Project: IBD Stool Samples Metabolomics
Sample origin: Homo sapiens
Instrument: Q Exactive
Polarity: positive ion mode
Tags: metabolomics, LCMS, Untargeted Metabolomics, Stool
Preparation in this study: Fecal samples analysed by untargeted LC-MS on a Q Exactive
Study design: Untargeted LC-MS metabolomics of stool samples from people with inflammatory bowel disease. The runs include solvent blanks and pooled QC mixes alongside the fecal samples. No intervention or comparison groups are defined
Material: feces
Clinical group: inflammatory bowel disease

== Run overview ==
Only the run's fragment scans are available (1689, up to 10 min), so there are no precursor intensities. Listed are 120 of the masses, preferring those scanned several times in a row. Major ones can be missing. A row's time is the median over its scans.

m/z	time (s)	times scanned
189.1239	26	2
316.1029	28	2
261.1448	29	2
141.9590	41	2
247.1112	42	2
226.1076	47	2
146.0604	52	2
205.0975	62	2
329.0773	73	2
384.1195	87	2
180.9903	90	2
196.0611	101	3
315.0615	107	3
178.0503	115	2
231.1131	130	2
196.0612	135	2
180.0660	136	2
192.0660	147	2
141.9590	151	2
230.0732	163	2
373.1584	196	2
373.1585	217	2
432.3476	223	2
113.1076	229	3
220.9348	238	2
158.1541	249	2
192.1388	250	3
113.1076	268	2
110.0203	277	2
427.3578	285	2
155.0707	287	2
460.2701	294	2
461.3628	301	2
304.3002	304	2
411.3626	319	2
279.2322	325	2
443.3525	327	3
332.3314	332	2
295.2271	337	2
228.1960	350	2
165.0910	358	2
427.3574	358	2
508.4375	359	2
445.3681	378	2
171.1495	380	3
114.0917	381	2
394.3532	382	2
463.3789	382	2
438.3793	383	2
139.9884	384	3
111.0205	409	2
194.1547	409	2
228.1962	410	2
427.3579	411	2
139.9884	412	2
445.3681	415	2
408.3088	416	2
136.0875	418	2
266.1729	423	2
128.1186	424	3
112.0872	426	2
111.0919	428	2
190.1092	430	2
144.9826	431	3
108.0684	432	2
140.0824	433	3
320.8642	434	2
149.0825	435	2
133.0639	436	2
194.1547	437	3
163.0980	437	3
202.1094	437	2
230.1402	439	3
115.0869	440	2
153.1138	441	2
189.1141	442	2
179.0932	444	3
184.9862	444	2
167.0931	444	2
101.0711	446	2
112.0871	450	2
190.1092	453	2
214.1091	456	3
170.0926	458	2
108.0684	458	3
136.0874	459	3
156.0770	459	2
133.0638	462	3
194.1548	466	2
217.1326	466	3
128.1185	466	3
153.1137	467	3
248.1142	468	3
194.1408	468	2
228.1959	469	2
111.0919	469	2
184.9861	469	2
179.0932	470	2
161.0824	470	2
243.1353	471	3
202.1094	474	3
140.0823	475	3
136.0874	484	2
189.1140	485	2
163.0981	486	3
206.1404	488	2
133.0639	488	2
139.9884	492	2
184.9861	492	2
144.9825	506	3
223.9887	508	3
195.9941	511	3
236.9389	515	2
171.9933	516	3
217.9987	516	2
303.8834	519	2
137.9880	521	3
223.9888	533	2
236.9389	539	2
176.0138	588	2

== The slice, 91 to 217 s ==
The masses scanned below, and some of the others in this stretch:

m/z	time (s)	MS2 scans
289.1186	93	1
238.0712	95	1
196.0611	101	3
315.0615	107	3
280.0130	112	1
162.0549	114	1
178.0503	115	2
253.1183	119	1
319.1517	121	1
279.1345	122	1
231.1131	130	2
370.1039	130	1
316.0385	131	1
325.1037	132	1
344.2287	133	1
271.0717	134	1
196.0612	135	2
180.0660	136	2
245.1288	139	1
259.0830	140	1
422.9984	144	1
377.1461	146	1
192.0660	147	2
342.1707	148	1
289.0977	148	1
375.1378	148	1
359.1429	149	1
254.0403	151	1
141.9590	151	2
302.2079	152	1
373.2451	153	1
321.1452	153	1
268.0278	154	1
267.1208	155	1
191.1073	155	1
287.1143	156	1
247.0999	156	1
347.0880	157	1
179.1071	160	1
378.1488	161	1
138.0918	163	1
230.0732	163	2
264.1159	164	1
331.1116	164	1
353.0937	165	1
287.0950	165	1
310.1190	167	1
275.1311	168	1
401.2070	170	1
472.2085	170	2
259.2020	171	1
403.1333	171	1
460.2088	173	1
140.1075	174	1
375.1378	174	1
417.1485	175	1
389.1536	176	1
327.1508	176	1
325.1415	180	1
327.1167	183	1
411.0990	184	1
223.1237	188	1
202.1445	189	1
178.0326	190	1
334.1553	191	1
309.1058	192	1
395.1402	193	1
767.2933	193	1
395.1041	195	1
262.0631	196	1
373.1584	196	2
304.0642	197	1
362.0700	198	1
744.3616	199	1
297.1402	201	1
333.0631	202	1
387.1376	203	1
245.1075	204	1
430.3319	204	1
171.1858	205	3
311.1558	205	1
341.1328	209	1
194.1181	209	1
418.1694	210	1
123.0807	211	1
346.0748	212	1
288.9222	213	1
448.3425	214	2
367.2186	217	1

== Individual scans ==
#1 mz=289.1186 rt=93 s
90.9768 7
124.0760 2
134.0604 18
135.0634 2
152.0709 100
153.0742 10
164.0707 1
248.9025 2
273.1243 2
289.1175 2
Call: C15H17N2O4+; most likely C15H16N2O4 as [M+H]+. No structure assigned.
Assigned peaks:
134.0604: C8H8NO+
152.0709: C8H10NO2+
289.1175: C15H17N2O4+ precursor

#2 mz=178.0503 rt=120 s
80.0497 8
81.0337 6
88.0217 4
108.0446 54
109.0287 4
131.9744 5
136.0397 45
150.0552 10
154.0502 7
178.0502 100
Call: N-Acetyl Mesalazine, CC(=O)Nc1ccc(O)c(C(=O)O)c1; C9H9NO4, [M+H-H2O]+. No standard was run.
Assigned peaks:
80.0497: C5H6N+ (C4H2O3 lost)
81.0337: C5H5O+ (C4H3NO2 lost)
108.0446: C6H6NO+ (C3H2O2 lost)
109.0287: C6H5O2+ (C3H3NO lost)
136.0397: C7H6NO2+ (C2H2O lost)
150.0552: C8H8NO2+ (CO lost)
178.0502: C9H8NO3+ precursor
Ranked candidates for C9H9NO4 [M+H-H2O]+:
N-Acetyl Mesalazine, CC(=O)Nc1ccc(O)c(C(=O)O)c1 (0.90)
other (0.10)

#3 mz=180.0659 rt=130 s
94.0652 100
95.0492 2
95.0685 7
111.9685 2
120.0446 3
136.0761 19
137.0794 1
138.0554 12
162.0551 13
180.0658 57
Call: Neutral formula C9H9NO3 ([M+H]+); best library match 4-Acetamidobenzoic acid, SMILES CC(=O)Nc1ccc(C(=O)O)cc1. Isomers are not excluded.
Assigned peaks:
94.0652: C6H8N+ (C3H2O3 lost)
120.0446: C7H6NO+ (C2H4O2 lost)
136.0761: C8H10NO+ (CO2 lost)
138.0554: C7H8NO2+ (C2H2O lost)
162.0551: C9H8NO2+ (H2O lost)
180.0658: C9H10NO3+ precursor

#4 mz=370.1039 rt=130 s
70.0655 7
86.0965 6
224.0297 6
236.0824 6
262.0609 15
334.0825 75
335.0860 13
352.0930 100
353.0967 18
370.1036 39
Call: C18H16N3O6+; most likely C18H15N3O6 as [M+H]+. No structure assigned.
Assigned peaks:
70.0655: C4H8N+
224.0297: C8H6N3O5+
236.0824: C14H10N3O+
262.0609: C15H8N3O2+
334.0825: C18H12N3O4+ (2 H2O lost)
352.0930: C18H14N3O5+ (H2O lost)
370.1036: C18H16N3O6+ precursor

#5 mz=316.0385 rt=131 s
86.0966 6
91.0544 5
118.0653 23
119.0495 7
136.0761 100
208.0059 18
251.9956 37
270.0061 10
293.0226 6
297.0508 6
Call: By mass alone: 118.0653 C8H8N+, 91.0544 C7H7+, 86.0966 C5H12N+.

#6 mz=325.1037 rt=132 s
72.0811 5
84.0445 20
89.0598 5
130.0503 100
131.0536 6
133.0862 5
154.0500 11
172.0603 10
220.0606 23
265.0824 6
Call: C14H17N2O7+; most likely C14H16N2O7 as [M+H]+. No structure assigned.
Assigned peaks:
72.0811: C4H10N+
84.0445: C4H6NO+
89.0598: C4H9O2+
130.0503: C5H8NO3+
133.0862: C6H13O3+
154.0500: C7H8NO3+
172.0603: C7H10NO4+
220.0606: C11H10NO4+
265.0824: C12H13N2O5+ (C2H4O2 lost)
Ranked candidates for C14H16N2O7 [M+H]+:
CC(=O)NC(CCC(=O)Nc1ccc(O)c(C(=O)O)c1)C(=O)O (in silico) (0.15)
CC(=O)NC(CCC(=O)Nc1cc(O)cc(C(=O)O)c1)C(=O)O (in silico) (0.03)
other (0.82)

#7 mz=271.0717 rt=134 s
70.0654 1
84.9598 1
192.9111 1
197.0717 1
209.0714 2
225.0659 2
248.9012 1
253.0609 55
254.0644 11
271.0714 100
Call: C14H11N2O4+; most likely C14H10N2O4 as [M+H]+. No structure assigned.
Assigned peaks:
253.0609: C14H9N2O3+ (H2O lost)
271.0714: C14H11N2O4+ precursor

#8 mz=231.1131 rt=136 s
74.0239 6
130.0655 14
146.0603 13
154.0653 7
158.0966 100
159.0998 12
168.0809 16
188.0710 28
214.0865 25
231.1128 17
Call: Level 2: Tetrahydroharman-3-carboxylic acid | C13H14N2O2 | [M+H]+ | C1(C)NC(C(=O)O)Cc2c1[nH]c1ccccc21.
Assigned peaks:
74.0239: C2H4NO2+
130.0655: C9H8N+ indolylmethyl (quinolinium)
146.0603: C9H8NO+ (C4H7NO lost)
154.0653: C11H8N+ (C2H7NO2 lost)
158.0966: C11H12N+ (C2H3NO2 lost)
168.0809: C12H10N+ (CH5NO2 lost)
188.0710: C11H10NO2+ (C2H5N lost)
214.0865: C13H12NO2+ (NH3 lost)
231.1128: C13H15N2O2+ precursor

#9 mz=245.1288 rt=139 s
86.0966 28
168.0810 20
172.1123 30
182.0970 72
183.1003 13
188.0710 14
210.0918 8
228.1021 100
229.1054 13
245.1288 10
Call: Composition C14H17N2O2+; not identified further.
Assigned peaks:
86.0966: C5H12N+
168.0810: C12H10N+ (C2H7NO2 lost)
172.1123: C12H14N+ (C2H3NO2 lost)
182.0970: C13H12N+ (CH5NO2 lost)
188.0710: C11H10NO2+ (C3H7N lost)
210.0918: C14H12NO+ (H2O + NH3 lost)
228.1021: C14H14NO2+ (NH3 lost)
245.1288: C14H17N2O2+ precursor

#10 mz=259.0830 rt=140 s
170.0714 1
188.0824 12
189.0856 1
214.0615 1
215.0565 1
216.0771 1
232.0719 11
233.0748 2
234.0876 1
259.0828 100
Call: C12H11N4O3+; most likely C12H10N4O3 as [M+H]+. No structure assigned.
Assigned peaks:
170.0714: C10H8N3+ (C2H3NO3 lost)
188.0824: C10H10N3O+ (C2HNO2 lost)
214.0615: C11H8N3O2+ (CH3NO lost)
215.0565: C10H7N4O2+ (C2H4O lost)
216.0771: C11H10N3O2+ (HNCO lost)
232.0719: C11H10N3O3+ (HCN lost)
259.0828: C12H11N4O3+ precursor
Ranked candidates for C12H10N4O3 [M+H]+:
8-methoxy-7-methyl-1H-benzo[g]pteridine-2,4-dione, COc1cc2nc3[nH]c(=O)[nH]c(=O)c3nc2cc1C (0.09)
11-hydroxylumichrome, Cc1cc2nc3[nH]c(=O)[nH]c(=O)c3nc2cc1CO (0.07)
other (0.84)

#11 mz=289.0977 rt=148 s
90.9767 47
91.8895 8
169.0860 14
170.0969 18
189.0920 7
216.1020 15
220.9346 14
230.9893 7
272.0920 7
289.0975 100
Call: Not annotated.

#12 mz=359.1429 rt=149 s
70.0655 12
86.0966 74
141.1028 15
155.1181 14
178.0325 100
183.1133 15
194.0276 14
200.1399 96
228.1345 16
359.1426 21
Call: Best ion formula, uncertain: C19H23N2O3S+. This spectrum alone may not be enough to confirm it.
Assigned peaks:
70.0655: C4H8N+
86.0966: C5H12N+
141.1028: C7H13N2O+
155.1181: C8H15N2O+
178.0325: C9H8NOS+
183.1133: C9H15N2O2+
194.0276: C9H8NO2S+
359.1426: C19H23N2O3S+ precursor
Ranked candidates for C19H22N2O3S [M+H]+:
CNCCN1C(=O)C(O)C(c2ccc(OC)cc2)Sc2ccccc21 (0.27)
Deacetyl-O-demethyldiltiazem, CN(C)CCN1C(=O)C(O)C(c2ccc(O)cc2)Sc2ccccc21 (0.13)
other (0.60)

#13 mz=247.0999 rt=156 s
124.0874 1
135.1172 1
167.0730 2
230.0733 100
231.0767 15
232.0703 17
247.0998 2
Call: [M+H]+ of C14H15ClN2; best candidate, uncertain: Didesmethylchlorpheniramine, NCCC(c1ccc(Cl)cc1)c1ccccn1.
Assigned peaks:
230.0733: C14H13ClN+ (NH3 lost)
247.0998: C14H16ClN2+ precursor
Ranked candidates for C14H15ClN2 [M+H]+:
Didesmethylchlorpheniramine, NCCC(c1ccc(Cl)cc1)c1ccccn1 (0.57)
other (0.43)

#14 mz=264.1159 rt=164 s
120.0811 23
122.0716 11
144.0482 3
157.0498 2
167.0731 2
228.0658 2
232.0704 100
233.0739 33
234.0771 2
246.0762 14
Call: By mass alone: 122.0716 C6H8N3+, 120.0811 C8H10N+.

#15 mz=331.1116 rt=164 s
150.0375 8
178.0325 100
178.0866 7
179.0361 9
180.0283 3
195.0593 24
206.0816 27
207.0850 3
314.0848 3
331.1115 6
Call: [M+H]+ of C17H18N2O3S, probably NCCN1C(=O)C(O)C(c2ccc(O)cc2)Sc2ccccc21.
Assigned peaks:
150.0375: C8H8NS+
178.0325: C9H8NOS+
178.0866: C10H12NO2+
195.0593: C9H11N2OS+
206.0816: C11H12NO3+
331.1115: C17H19N2O3S+ precursor
Ranked candidates for C17H18N2O3S [M+H]+:
NCCN1C(=O)C(O)C(c2ccc(O)cc2)Sc2ccccc21 (0.75)
other (0.25)

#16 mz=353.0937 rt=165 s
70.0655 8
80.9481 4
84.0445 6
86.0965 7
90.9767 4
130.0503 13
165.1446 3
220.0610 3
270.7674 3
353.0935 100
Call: Appears at about the same time as scan 15, and the two masses fit one molecule, C17H18N2O3S, as [M+H]+ there and [M+Na]+ here. [M+Na]+ of C17H18N2O3S, probably NCCN1C(=O)C(O)C(c2ccc(O)cc2)Sc2ccccc21. This ion alone may not settle the call.
Assigned peaks:
70.0655: C4H8N+
84.0445: C4H6NO+
86.0965: C5H12N+
130.0503: C5H8NO3+
220.0610: C12H9N2NaO+•
353.0935: C17H18N2NaO3S+ precursor

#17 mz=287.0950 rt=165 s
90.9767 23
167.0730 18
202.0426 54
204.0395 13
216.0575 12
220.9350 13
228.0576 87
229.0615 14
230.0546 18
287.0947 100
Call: Formula candidates: C16H16ClN2O+ 0.81. Top candidate: [M+H]+ of C16H15ClN2O. Assuming C16H16ClN2O+: fragment formulas: 228.0576 C14H11ClN+, 216.0575 C13H11ClN+, 202.0426 C12H9ClN+.

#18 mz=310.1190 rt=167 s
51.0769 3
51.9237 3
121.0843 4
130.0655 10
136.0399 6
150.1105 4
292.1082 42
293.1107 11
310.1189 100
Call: C17H16N3O3+; most likely C17H15N3O3 as [M+H]+. No structure assigned.
Assigned peaks:
130.0655: C9H8N+
136.0399: C7H6NO2+
292.1082: C17H14N3O2+ (H2O lost)
310.1189: C17H16N3O3+ precursor

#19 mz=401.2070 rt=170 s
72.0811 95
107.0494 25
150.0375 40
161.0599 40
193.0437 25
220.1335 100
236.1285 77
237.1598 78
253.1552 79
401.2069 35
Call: C22H29N2O5+; most likely C22H28N2O5 as [M+H]+. No structure assigned. Class: Phenols.
Assigned peaks:
72.0811: C4H10N+
107.0494: C7H7O+
161.0599: C10H9O2+
220.1335: C13H18NO2+
236.1285: C13H18NO3+
237.1598: C13H21N2O2+
253.1552: C13H21N2O3+
401.2069: C22H29N2O5+ precursor
Ranked candidates for C22H28N2O5 [M+H]+:
O=C(CCc1ccc(O)cc1)NCCCCNC(=O)CCc1ccc(O)c(O)c1 (in silico) (0.22)
other (0.78)

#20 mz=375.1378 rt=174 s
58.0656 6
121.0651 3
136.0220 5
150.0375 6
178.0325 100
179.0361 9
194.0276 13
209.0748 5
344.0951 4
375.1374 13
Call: C19H23N2O4S+; most likely C19H22N2O4S as [M+H]+. No structure assigned. Class: Benzothiazepines.
Assigned peaks:
58.0656: C3H8N+
136.0220: C7H6NS+
150.0375: C8H8NS+
178.0325: C9H8NOS+
194.0276: C9H8NO2S+
209.0748: C10H13N2OS+
375.1374: C19H23N2O4S+ precursor

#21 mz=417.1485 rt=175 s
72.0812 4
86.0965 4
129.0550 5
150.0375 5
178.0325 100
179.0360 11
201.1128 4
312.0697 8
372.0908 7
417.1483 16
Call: C21H25N2O5S+; most likely C21H24N2O5S as [M+H]+. No structure assigned.
Assigned peaks:
72.0812: C4H10N+
129.0550: C6H9O3+
150.0375: C8H8NS+
178.0325: C9H8NOS+
201.1128: C10H17O4+
312.0697: C17H14NO3S+
372.0908: C19H18NO5S+ (C2H7N lost)
417.1483: C21H25N2O5S+ precursor
Ranked candidates for C21H24N2O5S [M+H]+:
COc1ccc(C2Sc3ccccc3N(CCN(C)O)C(=O)C2OC(C)=O)cc1 (0.06)
CC(=O)OC1C(=O)N(CCN(C)C)c2ccccc2SC1c1ccc(O)c(O)c1 (in silico) (0.05)
CC(=O)OC1C(=O)N(CCN(C)C)c2ccccc2SC1c1ccc(O)cc1O (in silico) (0.04)
other (0.85)

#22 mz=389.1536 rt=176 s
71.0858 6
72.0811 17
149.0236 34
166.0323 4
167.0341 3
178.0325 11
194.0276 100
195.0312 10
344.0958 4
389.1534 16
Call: Best ion formula, uncertain: C20H25N2O4S+.
Assigned peaks:
71.0858: C5H11+
72.0811: C4H10N+
149.0236: C8H5O3+
166.0323: C8H8NOS+
178.0325: C9H8NOS+
194.0276: C9H8NO2S+
344.0958: C18H18NO4S+ (C2H7N lost)
389.1534: C20H25N2O4S+ precursor

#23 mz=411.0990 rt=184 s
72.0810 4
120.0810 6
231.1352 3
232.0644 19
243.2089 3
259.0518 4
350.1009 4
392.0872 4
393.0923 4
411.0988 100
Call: By mass alone: 120.0810 C8H10N+, 72.0810 C4H10N+.

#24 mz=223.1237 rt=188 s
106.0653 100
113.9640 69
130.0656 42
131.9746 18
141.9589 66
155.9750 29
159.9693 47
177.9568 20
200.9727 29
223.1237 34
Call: By mass alone: 130.0656 C9H8N+.

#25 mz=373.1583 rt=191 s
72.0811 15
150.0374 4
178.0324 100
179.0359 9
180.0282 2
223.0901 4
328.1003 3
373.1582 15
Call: Putatively Desacetyldiltiazem (C20H24N2O3S, [M+H]+): COc1ccc(C2Sc3ccccc3N(CCN(C)C)C(=O)C2O)cc1 No standard was run, so an isomer is possible.
Assigned peaks:
150.0374: C8H8NS+
178.0324: C9H8NOS+
223.0901: C11H15N2OS+
328.1003: C18H18NO3S+ (C2H7N lost)
373.1582: C20H25N2O3S+ precursor

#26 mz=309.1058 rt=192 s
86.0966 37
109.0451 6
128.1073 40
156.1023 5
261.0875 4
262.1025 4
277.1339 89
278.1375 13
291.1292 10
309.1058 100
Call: Formula candidates: C18H17N2OS+ 0.17. By mass alone: 156.1023 C8H14NO2+, 128.1073 C7H14NO+, 86.0966 C5H12N+.

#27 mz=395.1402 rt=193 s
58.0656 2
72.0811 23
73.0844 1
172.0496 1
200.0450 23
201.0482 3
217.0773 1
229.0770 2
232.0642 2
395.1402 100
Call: Elutes with scan 25, and together they fit one molecule, C20H24N2O3S, as [M+H]+ there and [M+Na]+ here. Desacetyldiltiazem, COc1ccc(C2Sc3ccccc3N(CCN(C)C)C(=O)C2O)cc1; C20H24N2O3S, [M+Na]+. No standard was run. This ion alone may not settle the call.
Assigned peaks:
58.0656: C3H8N+ dimethyliminium
72.0811: C4H10N+ from *CCN(C)C
200.0450: C10H9NaO3+•
229.0770: C11H14N2NaS+
395.1402: C20H24N2NaO3S+ precursor

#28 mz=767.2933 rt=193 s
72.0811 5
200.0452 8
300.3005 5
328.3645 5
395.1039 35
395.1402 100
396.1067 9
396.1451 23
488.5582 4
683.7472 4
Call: Appears at about the same time as scan 25, and the two masses fit one molecule, C20H24N2O3S, as [M+H]+ there and [2M+Na]+ here. [2M+Na]+ of C20H24N2O3S; best candidate, uncertain: Desacetyldiltiazem, COc1ccc(C2Sc3ccccc3N(CCN(C)C)C(=O)C2O)cc1. This ion alone may not settle the call.
Assigned peaks:
72.0811: C4H10N+
200.0452: C10H6N3O2+

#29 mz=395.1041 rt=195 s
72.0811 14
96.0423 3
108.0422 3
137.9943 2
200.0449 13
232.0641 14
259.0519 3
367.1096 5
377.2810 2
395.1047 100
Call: Formula candidates: C19H20N2NaO4S+ 0.27. Mass differences fit CO to 367.1096. By mass alone: 72.0811 C4H10N+.

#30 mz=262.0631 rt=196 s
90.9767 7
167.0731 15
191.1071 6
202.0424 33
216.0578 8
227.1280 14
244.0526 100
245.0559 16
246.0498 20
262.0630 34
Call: [M+H]+ of C14H12ClNO2; best candidate, uncertain: 3-(4-chlorophenyl)-3-pyridin-2-ylpropanoic acid, O=C(O)CC(c1ccc(Cl)cc1)c1ccccn1.
Assigned peaks:
167.0731: C12H9N+•
202.0424: C12H9ClN+ (C2H4O2 lost)
216.0578: C13H11ClN+ (CH2O2 lost)
244.0526: C14H11ClNO+ (H2O lost)
262.0630: C14H13ClNO2+ precursor
Ranked candidates for C14H12ClNO2 [M+H]+:
3-(4-chlorophenyl)-3-pyridin-2-ylpropanoic acid, O=C(O)CC(c1ccc(Cl)cc1)c1ccccn1 (0.66)
other (0.34)

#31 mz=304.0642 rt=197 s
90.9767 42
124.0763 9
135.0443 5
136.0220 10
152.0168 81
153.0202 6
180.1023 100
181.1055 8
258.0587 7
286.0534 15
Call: Mass differences fit H2O to 286.0534. By mass alone: 124.0763 C7H10NO+.

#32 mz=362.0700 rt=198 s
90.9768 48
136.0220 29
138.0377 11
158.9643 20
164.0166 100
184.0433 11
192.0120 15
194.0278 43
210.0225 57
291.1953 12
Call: Best ion formula, uncertain: C17H16NO6S+. This ion alone may not settle the call.
Assigned peaks:
136.0220: C7H6NS+
138.0377: C7H8NS+
164.0166: C8H6NOS+
184.0433: C8H10NO2S+
192.0120: C9H6NO2S+
194.0278: C9H8NO2S+
210.0225: C9H8NO3S+

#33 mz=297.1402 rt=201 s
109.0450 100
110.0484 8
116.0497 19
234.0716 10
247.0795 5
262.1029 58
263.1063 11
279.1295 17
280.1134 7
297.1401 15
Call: Level 2: Didesmethyl-citalopram | C18H17FN2O | [M+H]+ | c1c(C#N)ccc2c1COC2(CCCN)c1ccc(F)cc1.
Assigned peaks:
109.0450: C7H6F+ fluorobenzyl
116.0497: C8H6N+
234.0716: C16H9FN+
262.1029: C18H13FN+ (H2O + NH3 lost)
279.1295: C18H16FN2+ (H2O lost)
280.1134: C18H15FNO+ (NH3 lost)
297.1401: C18H18FN2O+ precursor

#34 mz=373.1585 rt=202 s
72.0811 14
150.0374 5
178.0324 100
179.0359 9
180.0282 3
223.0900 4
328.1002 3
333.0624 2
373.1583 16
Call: Neutral formula C20H24N2O3S ([M+H]+); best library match Desacetyldiltiazem, SMILES COc1ccc(C2Sc3ccccc3N(CCN(C)C)C(=O)C2O)cc1.
Assigned peaks:
150.0374: C8H8NS+
178.0324: C9H8NOS+
223.0900: C11H15N2OS+
328.1002: C18H18NO3S+ (C2H7N lost)
373.1583: C20H25N2O3S+ precursor

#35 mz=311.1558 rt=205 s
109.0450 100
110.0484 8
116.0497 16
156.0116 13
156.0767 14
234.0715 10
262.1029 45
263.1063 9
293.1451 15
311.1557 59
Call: [M+H]+ of C19H19FN2O. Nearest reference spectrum N-desmethyl-citalopram, CNCCCC1(c2ccc(F)cc2)OCc2cc(C#N)ccc21; the fit is partial, so an isomer is as likely.
Assigned peaks:
109.0450: C7H6F+
234.0715: C16H9FN+
262.1029: C18H13FN+
293.1451: C19H18FN2+ (H2O lost)
311.1557: C19H20FN2O+ precursor

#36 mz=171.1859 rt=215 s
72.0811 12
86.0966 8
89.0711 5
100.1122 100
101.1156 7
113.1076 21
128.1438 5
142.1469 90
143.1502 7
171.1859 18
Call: C10H23N2+; most likely C10H22N2 as [M+H]+. No structure assigned.
Assigned peaks:
72.0811: C4H10N+ (C6H13N lost)
86.0966: C5H12N+ (C5H11N lost)
100.1122: C6H14N+ (C4H9N lost)
113.1076: C6H13N2+ (C4H10 lost)
128.1438: C8H18N+ (C2H5N lost)
171.1859: C10H23N2+ precursor
Ranked candidates for C10H22N2 [M+H]+:
N,N,N',N'-tetraethylethene-1,2-diamine, CCN(C=CN(CC)CC)CC (0.17)
other (0.83)

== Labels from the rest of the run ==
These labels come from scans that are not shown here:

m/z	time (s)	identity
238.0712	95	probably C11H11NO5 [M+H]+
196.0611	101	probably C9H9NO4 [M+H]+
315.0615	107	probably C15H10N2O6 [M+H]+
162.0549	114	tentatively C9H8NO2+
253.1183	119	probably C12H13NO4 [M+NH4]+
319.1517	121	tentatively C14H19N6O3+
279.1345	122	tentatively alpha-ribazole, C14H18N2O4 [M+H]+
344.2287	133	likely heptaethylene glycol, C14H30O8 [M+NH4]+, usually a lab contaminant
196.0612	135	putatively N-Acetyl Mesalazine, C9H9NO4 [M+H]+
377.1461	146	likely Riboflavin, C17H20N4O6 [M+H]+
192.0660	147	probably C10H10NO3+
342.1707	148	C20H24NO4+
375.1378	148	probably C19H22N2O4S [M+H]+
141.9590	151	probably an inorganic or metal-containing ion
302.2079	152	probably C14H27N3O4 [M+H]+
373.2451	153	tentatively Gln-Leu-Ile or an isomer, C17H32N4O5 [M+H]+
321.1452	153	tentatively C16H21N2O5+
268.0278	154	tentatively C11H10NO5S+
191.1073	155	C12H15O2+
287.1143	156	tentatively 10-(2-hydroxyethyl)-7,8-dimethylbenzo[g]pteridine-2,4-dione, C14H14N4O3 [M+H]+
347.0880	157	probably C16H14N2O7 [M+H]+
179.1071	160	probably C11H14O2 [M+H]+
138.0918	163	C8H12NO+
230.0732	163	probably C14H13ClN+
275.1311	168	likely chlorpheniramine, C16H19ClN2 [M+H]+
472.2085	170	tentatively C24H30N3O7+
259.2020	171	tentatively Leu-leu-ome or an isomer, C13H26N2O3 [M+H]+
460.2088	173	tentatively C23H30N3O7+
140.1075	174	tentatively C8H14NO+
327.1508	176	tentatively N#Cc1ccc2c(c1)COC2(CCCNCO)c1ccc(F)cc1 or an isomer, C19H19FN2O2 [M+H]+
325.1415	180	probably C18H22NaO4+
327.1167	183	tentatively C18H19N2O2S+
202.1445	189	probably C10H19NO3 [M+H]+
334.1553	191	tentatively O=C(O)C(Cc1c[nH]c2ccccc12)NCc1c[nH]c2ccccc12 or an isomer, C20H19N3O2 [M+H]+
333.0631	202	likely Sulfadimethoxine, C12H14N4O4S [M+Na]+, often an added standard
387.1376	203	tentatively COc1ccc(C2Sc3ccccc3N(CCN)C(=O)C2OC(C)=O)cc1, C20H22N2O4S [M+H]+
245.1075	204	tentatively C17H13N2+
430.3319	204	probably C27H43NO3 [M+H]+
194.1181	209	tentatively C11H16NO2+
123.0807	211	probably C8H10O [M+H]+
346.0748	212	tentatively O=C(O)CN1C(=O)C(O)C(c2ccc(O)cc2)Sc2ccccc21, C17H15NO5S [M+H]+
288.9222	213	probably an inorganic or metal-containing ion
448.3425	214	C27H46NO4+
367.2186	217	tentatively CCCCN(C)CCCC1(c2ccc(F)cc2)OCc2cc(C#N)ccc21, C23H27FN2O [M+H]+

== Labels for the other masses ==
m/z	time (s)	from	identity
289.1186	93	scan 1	probably C15H16N2O4 [M+H]+
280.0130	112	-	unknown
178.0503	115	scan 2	N-Acetyl Mesalazine, C9H9NO4 [M+H-H2O]+
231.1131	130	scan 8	putatively Tetrahydroharman-3-carboxylic acid, C13H14N2O2 [M+H]+
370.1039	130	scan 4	probably C18H15N3O6 [M+H]+
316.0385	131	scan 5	unknown
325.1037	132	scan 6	probably C14H16N2O7 [M+H]+
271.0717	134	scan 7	probably C14H10N2O4 [M+H]+
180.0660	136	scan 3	putatively 4-Acetamidobenzoic acid, C9H9NO3 [M+H]+
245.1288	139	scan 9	C14H17N2O2+
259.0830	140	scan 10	probably C12H10N4O3 [M+H]+
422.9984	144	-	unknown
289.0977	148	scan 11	unknown
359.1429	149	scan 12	tentatively C19H23N2O3S+
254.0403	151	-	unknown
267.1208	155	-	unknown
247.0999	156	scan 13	tentatively Didesmethylchlorpheniramine, C14H15ClN2 [M+H]+
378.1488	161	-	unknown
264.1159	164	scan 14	unknown
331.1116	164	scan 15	likely NCCN1C(=O)C(O)C(c2ccc(O)cc2)Sc2ccccc21, C17H18N2O3S [M+H]+
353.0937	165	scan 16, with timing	probably [M+Na]+ of the molecule that gives 331.1116 (likely NCCN1C(=O)C(O)C(c2ccc(O)cc2)Sc2ccccc21)
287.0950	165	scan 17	unknown
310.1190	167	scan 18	probably C17H15N3O3 [M+H]+
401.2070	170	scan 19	probably C22H28N2O5 [M+H]+
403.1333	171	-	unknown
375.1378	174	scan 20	probably C19H22N2O4S [M+H]+
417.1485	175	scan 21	probably C21H24N2O5S [M+H]+
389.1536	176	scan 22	tentatively C20H25N2O4S+
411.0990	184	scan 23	unknown
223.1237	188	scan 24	unknown
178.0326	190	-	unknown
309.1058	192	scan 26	unknown
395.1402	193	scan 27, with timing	probably [M+Na]+ of the molecule that gives 373.1584 (putatively Desacetyldiltiazem)
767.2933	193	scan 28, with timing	probably [2M+Na]+ of the molecule that gives 373.1584 (putatively Desacetyldiltiazem)
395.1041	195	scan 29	unknown
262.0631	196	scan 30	tentatively 3-(4-chlorophenyl)-3-pyridin-2-ylpropanoic acid, C14H12ClNO2 [M+H]+
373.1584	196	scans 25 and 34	putatively Desacetyldiltiazem, C20H24N2O3S [M+H]+
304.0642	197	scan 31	unknown
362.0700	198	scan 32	tentatively C17H16NO6S+
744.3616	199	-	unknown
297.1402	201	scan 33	putatively Didesmethyl-citalopram, C18H17FN2O [M+H]+
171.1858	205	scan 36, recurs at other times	probably C10H22N2 [M+H]+ (perhaps background, or a peak's tail)
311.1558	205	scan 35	tentatively N-desmethyl-citalopram or an isomer, C19H19FN2O [M+H]+
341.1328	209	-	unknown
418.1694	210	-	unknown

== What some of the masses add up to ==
- At 164 s, 2 masses probably come from one molecule, likely NCCN1C(=O)C(O)C(c2ccc(O)cc2)Sc2ccccc21 (C17H18N2O3S): 331.1116 [M+H]+ and 353.0937 [M+Na]+.
- At 196 s, 3 masses probably come from one molecule, putatively Desacetyldiltiazem (C20H24N2O3S): 373.1584 [M+H]+, 395.1402 [M+Na]+ and 767.2933 [2M+Na]+.